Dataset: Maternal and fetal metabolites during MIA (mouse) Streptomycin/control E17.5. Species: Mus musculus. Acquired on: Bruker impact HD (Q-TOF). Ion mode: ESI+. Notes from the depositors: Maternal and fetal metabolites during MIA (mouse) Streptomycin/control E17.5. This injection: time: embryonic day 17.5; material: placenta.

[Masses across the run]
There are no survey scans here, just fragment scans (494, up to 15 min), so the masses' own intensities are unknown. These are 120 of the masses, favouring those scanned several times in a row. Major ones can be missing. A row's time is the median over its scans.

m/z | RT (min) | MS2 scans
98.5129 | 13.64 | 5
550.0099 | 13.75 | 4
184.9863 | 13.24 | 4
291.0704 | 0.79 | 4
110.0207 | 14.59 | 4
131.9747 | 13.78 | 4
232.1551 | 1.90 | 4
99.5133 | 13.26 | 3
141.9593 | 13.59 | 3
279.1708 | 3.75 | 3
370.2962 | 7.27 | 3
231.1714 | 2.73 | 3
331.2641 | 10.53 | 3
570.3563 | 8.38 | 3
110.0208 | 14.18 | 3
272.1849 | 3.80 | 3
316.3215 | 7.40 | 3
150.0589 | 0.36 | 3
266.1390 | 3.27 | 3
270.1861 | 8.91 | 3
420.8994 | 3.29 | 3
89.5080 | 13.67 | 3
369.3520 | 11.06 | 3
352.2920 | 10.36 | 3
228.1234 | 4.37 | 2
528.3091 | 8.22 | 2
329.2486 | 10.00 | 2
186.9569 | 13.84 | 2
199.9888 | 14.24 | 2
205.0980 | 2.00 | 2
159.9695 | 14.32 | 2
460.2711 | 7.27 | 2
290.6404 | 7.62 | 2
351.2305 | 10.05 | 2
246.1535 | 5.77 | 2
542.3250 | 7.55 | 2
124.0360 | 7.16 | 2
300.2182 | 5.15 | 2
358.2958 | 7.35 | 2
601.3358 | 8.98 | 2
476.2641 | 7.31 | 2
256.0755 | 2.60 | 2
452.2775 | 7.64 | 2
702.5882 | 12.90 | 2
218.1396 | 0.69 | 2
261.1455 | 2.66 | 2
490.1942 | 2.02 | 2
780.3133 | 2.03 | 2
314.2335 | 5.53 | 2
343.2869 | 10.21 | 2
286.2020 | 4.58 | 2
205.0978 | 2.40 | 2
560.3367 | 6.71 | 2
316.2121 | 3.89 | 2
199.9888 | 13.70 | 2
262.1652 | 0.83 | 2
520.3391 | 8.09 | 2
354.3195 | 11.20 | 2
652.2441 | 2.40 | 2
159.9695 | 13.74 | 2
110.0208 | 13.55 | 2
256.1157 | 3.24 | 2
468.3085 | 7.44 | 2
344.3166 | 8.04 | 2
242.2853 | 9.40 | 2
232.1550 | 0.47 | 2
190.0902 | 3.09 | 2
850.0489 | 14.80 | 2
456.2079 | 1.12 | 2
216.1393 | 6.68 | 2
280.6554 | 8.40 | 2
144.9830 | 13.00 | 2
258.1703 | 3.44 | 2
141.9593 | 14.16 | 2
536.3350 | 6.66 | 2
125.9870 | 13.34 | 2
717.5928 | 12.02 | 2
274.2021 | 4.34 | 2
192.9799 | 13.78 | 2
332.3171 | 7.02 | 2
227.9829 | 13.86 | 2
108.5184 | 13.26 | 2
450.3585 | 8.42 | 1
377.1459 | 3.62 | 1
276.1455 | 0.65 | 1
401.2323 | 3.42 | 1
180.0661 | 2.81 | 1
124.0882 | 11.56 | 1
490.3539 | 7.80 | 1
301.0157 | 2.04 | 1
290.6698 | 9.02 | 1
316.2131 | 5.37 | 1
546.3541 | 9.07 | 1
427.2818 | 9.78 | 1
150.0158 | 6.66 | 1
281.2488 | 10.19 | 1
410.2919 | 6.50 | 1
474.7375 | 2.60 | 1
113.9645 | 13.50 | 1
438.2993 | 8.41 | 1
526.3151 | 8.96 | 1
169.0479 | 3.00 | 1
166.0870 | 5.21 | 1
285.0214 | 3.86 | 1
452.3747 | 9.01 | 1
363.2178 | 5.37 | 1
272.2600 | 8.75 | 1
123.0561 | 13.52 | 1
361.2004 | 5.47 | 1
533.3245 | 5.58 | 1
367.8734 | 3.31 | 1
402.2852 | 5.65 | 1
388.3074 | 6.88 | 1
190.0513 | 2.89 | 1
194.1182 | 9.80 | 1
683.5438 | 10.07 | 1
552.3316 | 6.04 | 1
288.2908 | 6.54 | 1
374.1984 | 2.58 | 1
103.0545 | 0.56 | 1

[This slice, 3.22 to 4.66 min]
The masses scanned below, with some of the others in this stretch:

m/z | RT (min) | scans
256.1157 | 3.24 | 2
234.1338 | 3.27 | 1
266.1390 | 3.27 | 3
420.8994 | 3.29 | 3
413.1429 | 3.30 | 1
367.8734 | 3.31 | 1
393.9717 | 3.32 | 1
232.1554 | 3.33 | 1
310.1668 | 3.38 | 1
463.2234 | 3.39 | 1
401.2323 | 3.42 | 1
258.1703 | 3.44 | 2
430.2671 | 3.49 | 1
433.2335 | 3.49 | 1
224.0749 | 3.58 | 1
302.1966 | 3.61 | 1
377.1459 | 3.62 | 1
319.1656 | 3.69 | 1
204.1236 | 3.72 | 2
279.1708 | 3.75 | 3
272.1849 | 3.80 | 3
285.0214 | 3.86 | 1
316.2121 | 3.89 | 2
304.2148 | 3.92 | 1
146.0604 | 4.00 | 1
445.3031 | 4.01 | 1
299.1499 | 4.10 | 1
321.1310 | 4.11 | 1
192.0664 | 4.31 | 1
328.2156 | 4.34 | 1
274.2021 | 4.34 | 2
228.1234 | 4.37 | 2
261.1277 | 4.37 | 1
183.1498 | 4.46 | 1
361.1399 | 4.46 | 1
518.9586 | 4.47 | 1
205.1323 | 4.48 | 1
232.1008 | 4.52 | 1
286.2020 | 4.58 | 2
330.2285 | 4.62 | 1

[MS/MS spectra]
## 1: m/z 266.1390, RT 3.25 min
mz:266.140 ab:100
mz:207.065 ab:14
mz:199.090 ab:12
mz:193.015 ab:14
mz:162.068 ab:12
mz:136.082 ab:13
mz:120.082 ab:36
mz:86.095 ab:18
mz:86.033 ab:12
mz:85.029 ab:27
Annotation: Tentative composition C14H20NO4+.

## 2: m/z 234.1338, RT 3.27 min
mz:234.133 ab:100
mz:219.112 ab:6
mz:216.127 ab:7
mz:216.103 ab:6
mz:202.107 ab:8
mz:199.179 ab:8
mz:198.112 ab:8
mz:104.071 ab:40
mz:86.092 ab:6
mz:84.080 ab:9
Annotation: Likely formula C10H19NO5 ([M+H]+, ion C10H20NO5+).
Annotated peaks: 234.133 C10H20NO5+ precursor | 198.112 C10H16NO3+ (2 H2O lost) | 104.071 C4H10NO2+ | 84.080 C5H10N+
Ranked candidates for C10H19NO5 [M+H]+: 26% Hopantenic acid, CC(C)(CO)C(O)C(=O)NCCCC(=O)O | 13% Methyl pantothenate, COC(=O)CCNC(=O)C(O)C(C)(C)CO | 61% other

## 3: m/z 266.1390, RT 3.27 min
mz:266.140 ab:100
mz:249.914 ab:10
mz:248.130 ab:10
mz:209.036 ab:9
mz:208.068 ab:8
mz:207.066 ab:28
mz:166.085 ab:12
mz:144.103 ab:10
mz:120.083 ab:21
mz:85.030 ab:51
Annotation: Tentative composition C14H20NO4+.
Annotated peaks: 266.140 C14H20NO4+ precursor | 248.130 C14H18NO3+ (H2O lost) | 207.066 C11H11O4+ (C3H9N lost) | 144.103 C7H14NO2+ | 120.083 C8H10N+ | 85.030 C4H5O2+

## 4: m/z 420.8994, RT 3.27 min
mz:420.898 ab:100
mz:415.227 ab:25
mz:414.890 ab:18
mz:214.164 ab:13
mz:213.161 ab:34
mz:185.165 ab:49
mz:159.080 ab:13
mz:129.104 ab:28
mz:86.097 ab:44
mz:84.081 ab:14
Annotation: Fragments with one fitting formula: 129.104 C6H13N2O+, 86.097 C5H12N+, 84.081 C5H10N+. Possible markers: 86.097 (leucine or isoleucine immonium), 84.081 (lysine or pipecolate immonium). Formula: undetermined. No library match.

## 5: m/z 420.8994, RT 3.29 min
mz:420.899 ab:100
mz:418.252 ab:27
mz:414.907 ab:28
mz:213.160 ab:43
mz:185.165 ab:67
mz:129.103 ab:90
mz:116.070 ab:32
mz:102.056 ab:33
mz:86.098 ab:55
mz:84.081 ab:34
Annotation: Fragments with one fitting formula: 116.070 C5H10NO2+, 102.056 C4H8NO2+, 86.098 C5H12N+, 84.081 C5H10N+. Possible markers: 86.098 (leucine or isoleucine immonium), 84.081 (lysine or pipecolate immonium). Formula: undetermined. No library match.

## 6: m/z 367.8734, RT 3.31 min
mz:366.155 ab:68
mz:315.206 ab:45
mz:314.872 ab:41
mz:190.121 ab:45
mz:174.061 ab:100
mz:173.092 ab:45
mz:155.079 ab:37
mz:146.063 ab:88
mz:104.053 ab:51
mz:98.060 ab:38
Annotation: Formula: undetermined. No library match.

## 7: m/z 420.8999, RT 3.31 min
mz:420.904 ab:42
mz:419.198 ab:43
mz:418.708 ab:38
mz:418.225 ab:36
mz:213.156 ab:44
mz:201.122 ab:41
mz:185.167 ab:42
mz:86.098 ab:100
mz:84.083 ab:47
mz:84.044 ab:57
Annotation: Fragments with one fitting formula: 86.098 C5H12N+. Possible markers: 86.098 (leucine or isoleucine immonium). Formula: undetermined. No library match.

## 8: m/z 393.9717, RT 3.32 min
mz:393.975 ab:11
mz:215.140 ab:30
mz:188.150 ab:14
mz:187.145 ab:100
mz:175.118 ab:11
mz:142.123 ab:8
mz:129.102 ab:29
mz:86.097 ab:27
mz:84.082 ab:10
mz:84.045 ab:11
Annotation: Fragments with one fitting formula: 86.097 C5H12N+, 84.082 C5H10N+, 84.045 C4H6NO+. Possible markers: 86.097 (leucine or isoleucine immonium). Formula: undetermined. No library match.

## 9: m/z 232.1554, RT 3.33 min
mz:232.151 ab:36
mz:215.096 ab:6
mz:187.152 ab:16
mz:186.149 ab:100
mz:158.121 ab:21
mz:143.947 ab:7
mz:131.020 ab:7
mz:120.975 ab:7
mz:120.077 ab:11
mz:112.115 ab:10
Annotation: Tentative composition C11H22NO4+. This spectrum alone may not be enough to confirm it.
Annotated peaks: 186.149 C10H20NO2+ (CH2O2 lost)

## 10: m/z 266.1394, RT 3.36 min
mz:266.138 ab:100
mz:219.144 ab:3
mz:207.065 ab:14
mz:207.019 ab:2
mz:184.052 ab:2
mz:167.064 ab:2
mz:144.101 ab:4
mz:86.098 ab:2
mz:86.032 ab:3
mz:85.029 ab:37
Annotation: Tentative composition C14H20NO4+. A better scan would help confirm this.
Annotated peaks: 266.138 C14H20NO4+ precursor | 207.065 C11H11O4+ (C3H9N lost) | 86.098 C5H12N+ | 85.029 C4H5O2+

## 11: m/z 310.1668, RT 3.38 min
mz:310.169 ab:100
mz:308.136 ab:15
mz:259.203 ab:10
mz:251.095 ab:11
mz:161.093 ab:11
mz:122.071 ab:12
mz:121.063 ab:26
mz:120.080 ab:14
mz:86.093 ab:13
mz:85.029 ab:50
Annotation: Tentative composition C16H24NO5+.

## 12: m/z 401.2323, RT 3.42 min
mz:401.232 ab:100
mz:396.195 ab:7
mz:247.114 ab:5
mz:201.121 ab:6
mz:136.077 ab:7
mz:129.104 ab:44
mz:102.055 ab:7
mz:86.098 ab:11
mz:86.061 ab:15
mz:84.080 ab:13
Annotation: Fragments with one fitting formula: 136.077 C8H10NO+, 129.104 C6H13N2O+, 102.055 C4H8NO2+, 86.098 C5H12N+, 86.061 C4H8NO+, 84.080 C5H10N+. Possible markers: 136.077 (tyrosine immonium), 86.098 (leucine or isoleucine immonium), 84.080 (lysine or pipecolate immonium). Formula: undetermined. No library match.

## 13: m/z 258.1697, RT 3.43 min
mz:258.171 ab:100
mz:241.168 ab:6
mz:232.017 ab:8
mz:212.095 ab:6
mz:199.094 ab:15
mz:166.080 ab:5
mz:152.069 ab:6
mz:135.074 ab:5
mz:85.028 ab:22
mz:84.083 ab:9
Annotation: Tentative composition C13H24NO4+. A better scan would help confirm this.

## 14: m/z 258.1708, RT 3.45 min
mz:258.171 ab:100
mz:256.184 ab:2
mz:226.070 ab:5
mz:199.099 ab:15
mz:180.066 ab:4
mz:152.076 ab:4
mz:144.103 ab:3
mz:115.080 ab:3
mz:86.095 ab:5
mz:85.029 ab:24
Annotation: [M+H]+ of CAR 6:1, C13H23NO4 (rule-based lipid annotation).
Annotated peaks: 258.171 C13H24NO4+ precursor | 199.099 C10H15O4+ (C3H9N lost) | 144.103 C7H14NO2+ | 85.029 C4H5O2+

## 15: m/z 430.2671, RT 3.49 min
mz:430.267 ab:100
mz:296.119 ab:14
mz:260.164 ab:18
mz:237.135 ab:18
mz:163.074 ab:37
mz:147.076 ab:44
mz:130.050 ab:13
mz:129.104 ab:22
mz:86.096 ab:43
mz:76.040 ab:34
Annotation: Fragments with one fitting formula: 129.104 C6H13N2O+, 86.096 C5H12N+, 76.040 C2H6NO2+. Possible markers: 86.096 (leucine or isoleucine immonium). Formula: undetermined. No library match.

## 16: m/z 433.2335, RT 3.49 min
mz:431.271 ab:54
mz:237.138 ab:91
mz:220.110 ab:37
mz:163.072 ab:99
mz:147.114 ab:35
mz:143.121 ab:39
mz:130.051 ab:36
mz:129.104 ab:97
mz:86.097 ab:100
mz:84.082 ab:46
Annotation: Fragments with one fitting formula: 130.051 C5H8NO3+, 86.097 C5H12N+, 84.082 C5H10N+. Possible markers: 86.097 (leucine or isoleucine immonium), 84.082 (lysine or pipecolate immonium). Formula: undetermined. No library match.

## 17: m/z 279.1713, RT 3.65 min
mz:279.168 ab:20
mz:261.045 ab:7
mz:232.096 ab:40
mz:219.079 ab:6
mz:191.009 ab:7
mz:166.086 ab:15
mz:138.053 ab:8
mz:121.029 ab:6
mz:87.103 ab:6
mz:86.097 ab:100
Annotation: Likely formula C15H22N2O3 ([M+H]+, ion C15H23N2O3+).
Annotated peaks: 166.086 C9H12NO2+ | 121.029 C7H5O2+ | 86.097 C5H12N+

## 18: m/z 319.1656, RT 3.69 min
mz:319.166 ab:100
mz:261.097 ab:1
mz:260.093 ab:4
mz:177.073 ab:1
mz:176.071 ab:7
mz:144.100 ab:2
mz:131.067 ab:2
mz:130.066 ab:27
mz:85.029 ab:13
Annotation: Tentatively C[N+](C)(C)CC(CC(=O)[O-])OC(=O)Cc1c[nH]c2ccccc12 (C17H22N2O4, [M+H]+).
Annotated peaks: 319.166 C17H23N2O4+ precursor | 260.093 C14H14NO4+ (C3H9N lost) | 176.071 C10H10NO2+ | 130.066 C9H8N+ | 85.029 C4H5O2+
Ranked candidates for C17H22N2O4 [M+H]+: 64% C[N+](C)(C)CC(CC(=O)[O-])OC(=O)Cc1c[nH]c2ccccc12 | 36% other

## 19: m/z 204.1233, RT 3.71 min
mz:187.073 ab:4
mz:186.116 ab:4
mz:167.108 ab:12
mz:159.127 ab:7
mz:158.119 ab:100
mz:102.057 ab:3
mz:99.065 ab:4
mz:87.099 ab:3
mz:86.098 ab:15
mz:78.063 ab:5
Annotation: Composition C9H18NO4+; not identified further. Likely class: Carboxylic acids and derivatives. A better scan would help confirm this.
Annotated peaks: 158.119 C8H16NO2+ (CH2O2 lost) | 86.098 C5H12N+

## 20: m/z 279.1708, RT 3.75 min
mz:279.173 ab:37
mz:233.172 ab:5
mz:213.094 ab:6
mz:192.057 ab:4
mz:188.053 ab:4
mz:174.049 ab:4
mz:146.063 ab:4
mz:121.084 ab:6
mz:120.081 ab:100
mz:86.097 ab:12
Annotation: Tentatively H-Leu-Phe-OH, CC(C)CC(N)C(=O)NC(Cc1ccccc1)C(=O)O or a related isomer (C15H22N2O3, [M+H]+). A better scan would help confirm this.
Annotated peaks: 279.173 C15H23N2O3+ precursor | 120.081 C8H10N+ | 86.097 C5H12N+
Ranked candidates for C15H22N2O3 [M+H]+: 18% H-Leu-Phe-OH, CC(C)CC(N)C(=O)NC(Cc1ccccc1)C(=O)O | 5% 2-(2-aminohexanoylamino)-3-phenylpropanoic acid, CCCCC(N)C(=O)NC(Cc1ccccc1)C(=O)O | 4% H-Ile-Phe, CCC(C)C(N)C(=O)NC(Cc1ccccc1)C(=O)O | 73% other

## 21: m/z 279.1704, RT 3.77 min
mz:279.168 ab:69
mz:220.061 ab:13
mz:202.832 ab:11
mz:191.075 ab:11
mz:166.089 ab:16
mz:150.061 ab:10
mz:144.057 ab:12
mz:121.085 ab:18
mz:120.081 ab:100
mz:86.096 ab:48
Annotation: Fragments with one fitting formula: 120.081 C8H10N+, 86.096 C5H12N+. Possible markers: 120.081 (phenylalanine immonium), 86.096 (leucine or isoleucine immonium). Formula candidates: C15H23N2O3+ 0.31. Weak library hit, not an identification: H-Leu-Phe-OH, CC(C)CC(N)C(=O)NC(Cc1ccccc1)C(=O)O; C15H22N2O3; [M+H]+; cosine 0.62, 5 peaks.

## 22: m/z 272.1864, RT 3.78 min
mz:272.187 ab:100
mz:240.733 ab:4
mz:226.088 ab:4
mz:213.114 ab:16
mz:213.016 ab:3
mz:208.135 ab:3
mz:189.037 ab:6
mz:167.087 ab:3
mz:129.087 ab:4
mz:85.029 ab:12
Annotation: Precursor loses C3H9N to 213.114. Fragments with one fitting formula: 85.029 C4H5O2+. Formula: undetermined. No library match.

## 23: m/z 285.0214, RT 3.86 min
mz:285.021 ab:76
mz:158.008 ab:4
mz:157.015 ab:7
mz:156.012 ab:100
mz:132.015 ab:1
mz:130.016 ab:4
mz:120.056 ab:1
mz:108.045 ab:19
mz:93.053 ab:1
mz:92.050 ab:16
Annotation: [M+H]+ of C10H9ClN4O2S: Sulfachloropyridazine, Nc1ccc(S(=O)(=O)Nc2ccc(Cl)nn2)cc1, or an isomer much like it. Likely class: Benzene and substituted derivatives.
Annotated peaks: 285.021 C10H10ClN4O2S+ precursor | 156.012 C6H6NO2S+ | 108.045 C6H6NO+ | 92.050 C6H6N+
Ranked candidates for C10H9ClN4O2S [M+H]+: 46% Sulfachloropyridazine, Nc1ccc(S(=O)(=O)Nc2ccc(Cl)nn2)cc1 | 4% Sulfaclozine, Nc1ccc(S(=O)(=O)Nc2cncc(Cl)n2)cc1 | 50% other

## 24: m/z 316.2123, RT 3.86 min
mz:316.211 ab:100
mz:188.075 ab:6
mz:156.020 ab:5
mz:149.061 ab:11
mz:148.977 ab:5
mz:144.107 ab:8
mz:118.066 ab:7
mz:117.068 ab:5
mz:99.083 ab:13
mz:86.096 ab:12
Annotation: Tentative composition C16H30NO5+. A better scan would help confirm this.

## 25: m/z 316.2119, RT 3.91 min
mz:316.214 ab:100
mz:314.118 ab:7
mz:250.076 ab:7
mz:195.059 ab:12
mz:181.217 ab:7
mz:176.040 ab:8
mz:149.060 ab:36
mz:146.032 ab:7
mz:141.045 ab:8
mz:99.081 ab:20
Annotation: Tentative composition C16H30NO5+. A better scan would help confirm this.

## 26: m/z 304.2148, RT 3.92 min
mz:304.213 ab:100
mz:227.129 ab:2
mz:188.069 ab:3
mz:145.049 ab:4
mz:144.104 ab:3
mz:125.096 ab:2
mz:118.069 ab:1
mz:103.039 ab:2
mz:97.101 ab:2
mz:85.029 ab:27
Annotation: Probably CAR 8:0;O, C15H29NO5, as [M+H]+.
Annotated peaks: 304.213 C15H30NO5+ precursor | 227.129 C12H19O4+ | 144.104 C7H14NO2+ | 125.096 C8H13O+ | 103.039 C4H7O3+ | 97.101 C7H13+ | 85.029 C4H5O2+

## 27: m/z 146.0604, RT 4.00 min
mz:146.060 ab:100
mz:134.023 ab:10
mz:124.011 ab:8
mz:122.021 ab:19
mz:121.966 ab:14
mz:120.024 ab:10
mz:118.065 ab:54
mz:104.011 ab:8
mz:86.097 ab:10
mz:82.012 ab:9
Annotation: Composition C9H8NO+; not identified further.

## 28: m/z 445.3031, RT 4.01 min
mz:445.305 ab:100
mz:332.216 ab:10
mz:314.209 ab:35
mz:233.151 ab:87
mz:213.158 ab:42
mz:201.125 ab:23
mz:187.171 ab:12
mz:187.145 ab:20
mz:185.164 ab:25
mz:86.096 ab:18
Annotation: Tentative composition C21H41N4O6+.
Annotated peaks: 445.305 C21H41N4O6+ precursor | 314.209 C15H28N3O4+ | 233.151 C10H21N2O4+ | 201.125 C9H17N2O3+ | 187.171 C11H23O2+ | 187.145 C9H19N2O2+ | 86.096 C5H12N+

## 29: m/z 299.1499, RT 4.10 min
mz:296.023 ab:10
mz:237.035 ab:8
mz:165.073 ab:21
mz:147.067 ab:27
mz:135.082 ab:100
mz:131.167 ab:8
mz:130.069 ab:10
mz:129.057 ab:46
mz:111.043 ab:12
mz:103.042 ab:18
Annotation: Tentative composition C15H23O6+.
Annotated peaks: 147.067 C6H11O4+ | 135.082 C9H11O+

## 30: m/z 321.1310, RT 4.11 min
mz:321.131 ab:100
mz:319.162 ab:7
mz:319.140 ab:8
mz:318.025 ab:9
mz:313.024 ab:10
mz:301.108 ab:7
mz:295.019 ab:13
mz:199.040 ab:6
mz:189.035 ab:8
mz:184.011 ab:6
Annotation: Composition C15H22NaO6+; not identified further. This ion alone may not settle the call.

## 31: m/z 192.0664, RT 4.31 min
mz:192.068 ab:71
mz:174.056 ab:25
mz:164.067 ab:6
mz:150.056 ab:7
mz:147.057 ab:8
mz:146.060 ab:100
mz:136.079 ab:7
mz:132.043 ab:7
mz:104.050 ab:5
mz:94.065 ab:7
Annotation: Likely formula C10H9NO3 ([M+H]+, ion C10H10NO3+). A better scan would help confirm this.
Annotated peaks: 192.068 C10H10NO3+ precursor | 174.056 C10H8NO2+ (H2O lost) | 150.056 C8H8NO2+ (C2H2O lost) | 146.060 C9H8NO+ (CH2O2 lost) | 104.050 C7H6N+ (C3H4O3 lost) | 94.065 C6H8N+ (C4H2O3 lost)

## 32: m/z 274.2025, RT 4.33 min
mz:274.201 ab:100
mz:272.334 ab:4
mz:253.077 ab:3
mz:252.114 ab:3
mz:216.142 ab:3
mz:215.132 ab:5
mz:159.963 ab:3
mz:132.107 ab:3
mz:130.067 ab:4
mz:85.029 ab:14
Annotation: Tentative composition C14H28NO4+. A better scan would help confirm this.

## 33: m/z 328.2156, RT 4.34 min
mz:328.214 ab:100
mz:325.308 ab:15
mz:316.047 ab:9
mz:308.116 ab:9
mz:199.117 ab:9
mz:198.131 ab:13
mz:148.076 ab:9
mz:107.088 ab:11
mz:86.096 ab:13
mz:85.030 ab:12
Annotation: Tentative composition C17H30NO5+. This spectrum alone may not be enough to confirm it.

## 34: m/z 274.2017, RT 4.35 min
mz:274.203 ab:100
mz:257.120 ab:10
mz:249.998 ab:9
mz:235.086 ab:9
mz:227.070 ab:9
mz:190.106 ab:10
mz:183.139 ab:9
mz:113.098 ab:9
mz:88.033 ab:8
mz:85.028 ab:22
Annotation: Tentative composition C14H28NO4+. A better scan would help confirm this.

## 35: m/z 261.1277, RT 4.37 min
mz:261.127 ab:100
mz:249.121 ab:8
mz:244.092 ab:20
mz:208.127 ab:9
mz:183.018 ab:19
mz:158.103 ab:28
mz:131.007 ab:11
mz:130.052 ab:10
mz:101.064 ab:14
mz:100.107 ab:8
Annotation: Tentative composition C11H21N2O3S+. A better scan would help confirm this.

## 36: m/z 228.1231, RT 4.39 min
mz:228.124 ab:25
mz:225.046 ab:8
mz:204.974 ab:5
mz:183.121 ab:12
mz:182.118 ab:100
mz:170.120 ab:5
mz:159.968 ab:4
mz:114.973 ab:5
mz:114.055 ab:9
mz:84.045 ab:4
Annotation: Likely formula C11H17NO4 ([M+H]+, ion C11H18NO4+). A better scan would help confirm this.
Annotated peaks: 228.124 C11H18NO4+ precursor | 182.118 C10H16NO2+ (CH2O2 lost) | 170.120 C9H16NO2+ (C2H2O2 lost) | 114.055 C5H8NO2+ | 84.045 C4H6NO+

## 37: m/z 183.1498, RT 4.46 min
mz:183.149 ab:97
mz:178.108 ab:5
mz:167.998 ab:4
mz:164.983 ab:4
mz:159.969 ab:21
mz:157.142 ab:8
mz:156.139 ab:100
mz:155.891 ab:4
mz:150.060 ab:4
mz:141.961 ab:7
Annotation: Likely formula C10H18N2O ([M+H]+, ion C10H19N2O+). A better scan would help confirm this.
Annotated peaks: 183.149 C10H19N2O+ precursor | 156.139 C9H18NO+ (HCN lost)

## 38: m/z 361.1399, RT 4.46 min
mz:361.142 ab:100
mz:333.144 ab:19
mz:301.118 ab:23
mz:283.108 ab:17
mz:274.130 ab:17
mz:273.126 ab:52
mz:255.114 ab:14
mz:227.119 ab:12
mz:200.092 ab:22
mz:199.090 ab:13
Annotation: Likely formula C18H20N2O6 ([M+H]+, ion C18H21N2O6+).
Annotated peaks: 361.142 C18H21N2O6+ precursor | 333.144 C17H21N2O5+ (CO lost) | 301.118 C16H17N2O4+ (C2H4O2 lost) | 283.108 C16H15N2O3+ (C2H6O3 lost) | 273.126 C15H17N2O3+ (C3H4O3 lost) | 255.114 C15H15N2O2+ | 227.119 C14H15N2O+ | 200.092 C9H14NO4+

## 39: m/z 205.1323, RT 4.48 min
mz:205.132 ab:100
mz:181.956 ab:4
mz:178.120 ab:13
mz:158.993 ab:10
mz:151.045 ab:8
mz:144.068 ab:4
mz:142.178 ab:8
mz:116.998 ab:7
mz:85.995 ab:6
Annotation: Comes out with scan 37, and together they fit one molecule, C10H18N2O, as [M+H]+ there and [M+Na]+ here. That would make the ion C10H18N2NaO+.

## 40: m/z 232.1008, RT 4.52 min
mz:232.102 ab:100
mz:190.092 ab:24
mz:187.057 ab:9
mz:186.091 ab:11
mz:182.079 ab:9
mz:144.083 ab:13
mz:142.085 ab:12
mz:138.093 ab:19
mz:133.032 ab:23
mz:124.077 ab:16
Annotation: Tentative composition C10H18NO3S+. A better scan would help confirm this.

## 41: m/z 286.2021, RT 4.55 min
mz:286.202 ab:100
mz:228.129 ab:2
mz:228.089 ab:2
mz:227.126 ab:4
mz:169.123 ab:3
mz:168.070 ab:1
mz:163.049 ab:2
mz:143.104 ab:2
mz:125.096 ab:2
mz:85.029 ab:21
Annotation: Composition C15H28NO4+; not identified further.
Annotated peaks: 286.202 C15H28NO4+ precursor | 169.123 C10H17O2+ | 125.096 C8H13O+ | 85.029 C4H5O2+

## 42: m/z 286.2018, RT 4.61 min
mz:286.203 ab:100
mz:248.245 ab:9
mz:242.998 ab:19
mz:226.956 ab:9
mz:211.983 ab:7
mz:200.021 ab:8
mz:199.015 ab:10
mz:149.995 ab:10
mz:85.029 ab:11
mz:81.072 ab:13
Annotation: Tentative composition C15H28NO4+. A better scan would help confirm this.

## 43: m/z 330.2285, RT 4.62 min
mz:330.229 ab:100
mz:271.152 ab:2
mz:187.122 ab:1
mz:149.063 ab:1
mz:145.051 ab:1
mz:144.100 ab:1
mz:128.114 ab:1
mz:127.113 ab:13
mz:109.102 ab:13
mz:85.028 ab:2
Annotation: Composition C17H32NO5+; not identified further.
Annotated peaks: 330.229 C17H32NO5+ precursor | 145.051 C6H9O4+ | 127.113 C8H15O+ | 109.102 C8H13+ | 85.028 C4H5O2+

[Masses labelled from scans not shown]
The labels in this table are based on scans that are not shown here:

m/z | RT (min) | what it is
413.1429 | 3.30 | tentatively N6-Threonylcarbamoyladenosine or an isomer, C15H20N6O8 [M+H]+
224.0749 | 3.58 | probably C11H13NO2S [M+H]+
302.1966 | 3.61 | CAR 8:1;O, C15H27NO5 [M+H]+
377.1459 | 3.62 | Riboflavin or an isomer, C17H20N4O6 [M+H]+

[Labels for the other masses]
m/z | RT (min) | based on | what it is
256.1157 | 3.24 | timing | probably [M+Na]+ of the molecule that gives 234.1338 (C10H19NO5)
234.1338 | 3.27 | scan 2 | probably C10H19NO5 [M+H]+
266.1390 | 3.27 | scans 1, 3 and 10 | tentatively C14H20NO4+
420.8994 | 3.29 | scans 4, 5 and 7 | unassigned
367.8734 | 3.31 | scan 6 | unassigned
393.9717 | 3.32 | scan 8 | unassigned
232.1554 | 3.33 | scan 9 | tentatively C11H22NO4+
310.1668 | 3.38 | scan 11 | tentatively C16H24NO5+
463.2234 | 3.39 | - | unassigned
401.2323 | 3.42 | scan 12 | unassigned
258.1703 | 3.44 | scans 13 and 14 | CAR 6:1, C13H23NO4 [M+H]+
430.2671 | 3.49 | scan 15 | unassigned
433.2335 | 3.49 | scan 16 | unassigned
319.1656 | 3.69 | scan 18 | tentatively C[N+](C)(C)CC(CC(=O)[O-])OC(=O)Cc1c[nH]c2ccccc12, C17H22N2O4 [M+H]+
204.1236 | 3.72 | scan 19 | probably C9H18NO4+
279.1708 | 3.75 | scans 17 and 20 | tentatively H-Leu-Phe-OH or an isomer, C15H22N2O3 [M+H]+
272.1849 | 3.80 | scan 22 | unassigned
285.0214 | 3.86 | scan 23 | Sulfachloropyridazine or an isomer, C10H9ClN4O2S [M+H]+, often an added standard
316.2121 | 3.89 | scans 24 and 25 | tentatively C16H30NO5+
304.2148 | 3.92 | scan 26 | likely CAR 8:0;O, C15H29NO5 [M+H]+
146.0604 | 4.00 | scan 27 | probably C9H8NO+
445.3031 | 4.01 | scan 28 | tentatively C21H41N4O6+
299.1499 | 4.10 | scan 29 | tentatively C15H23O6+
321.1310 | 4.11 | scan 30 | probably C15H22NaO6+
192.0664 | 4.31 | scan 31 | probably C10H9NO3 [M+H]+
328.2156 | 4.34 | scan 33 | tentatively C17H30NO5+
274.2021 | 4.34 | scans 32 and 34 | tentatively C14H28NO4+
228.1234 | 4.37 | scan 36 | probably C11H17NO4 [M+H]+
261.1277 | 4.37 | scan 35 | tentatively C11H21N2O3S+
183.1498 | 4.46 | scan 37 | probably C10H18N2O [M+H]+
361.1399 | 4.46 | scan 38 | probably C18H20N2O6 [M+H]+
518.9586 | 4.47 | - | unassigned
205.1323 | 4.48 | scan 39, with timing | probably [M+Na]+ of the molecule that gives 183.1498 (C10H18N2O)
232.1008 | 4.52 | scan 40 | tentatively C10H18NO3S+
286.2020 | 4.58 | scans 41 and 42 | C15H28NO4+
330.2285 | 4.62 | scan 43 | C17H32NO5+

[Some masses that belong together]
- At 3.27 min, 2 masses probably come from one molecule, C10H19NO5: 234.1338 [M+H]+ and 256.1157 [M+Na]+.
- At 4.46 min, 2 masses probably come from one molecule, C10H18N2O: 183.1498 [M+H]+ and 205.1323 [M+Na]+.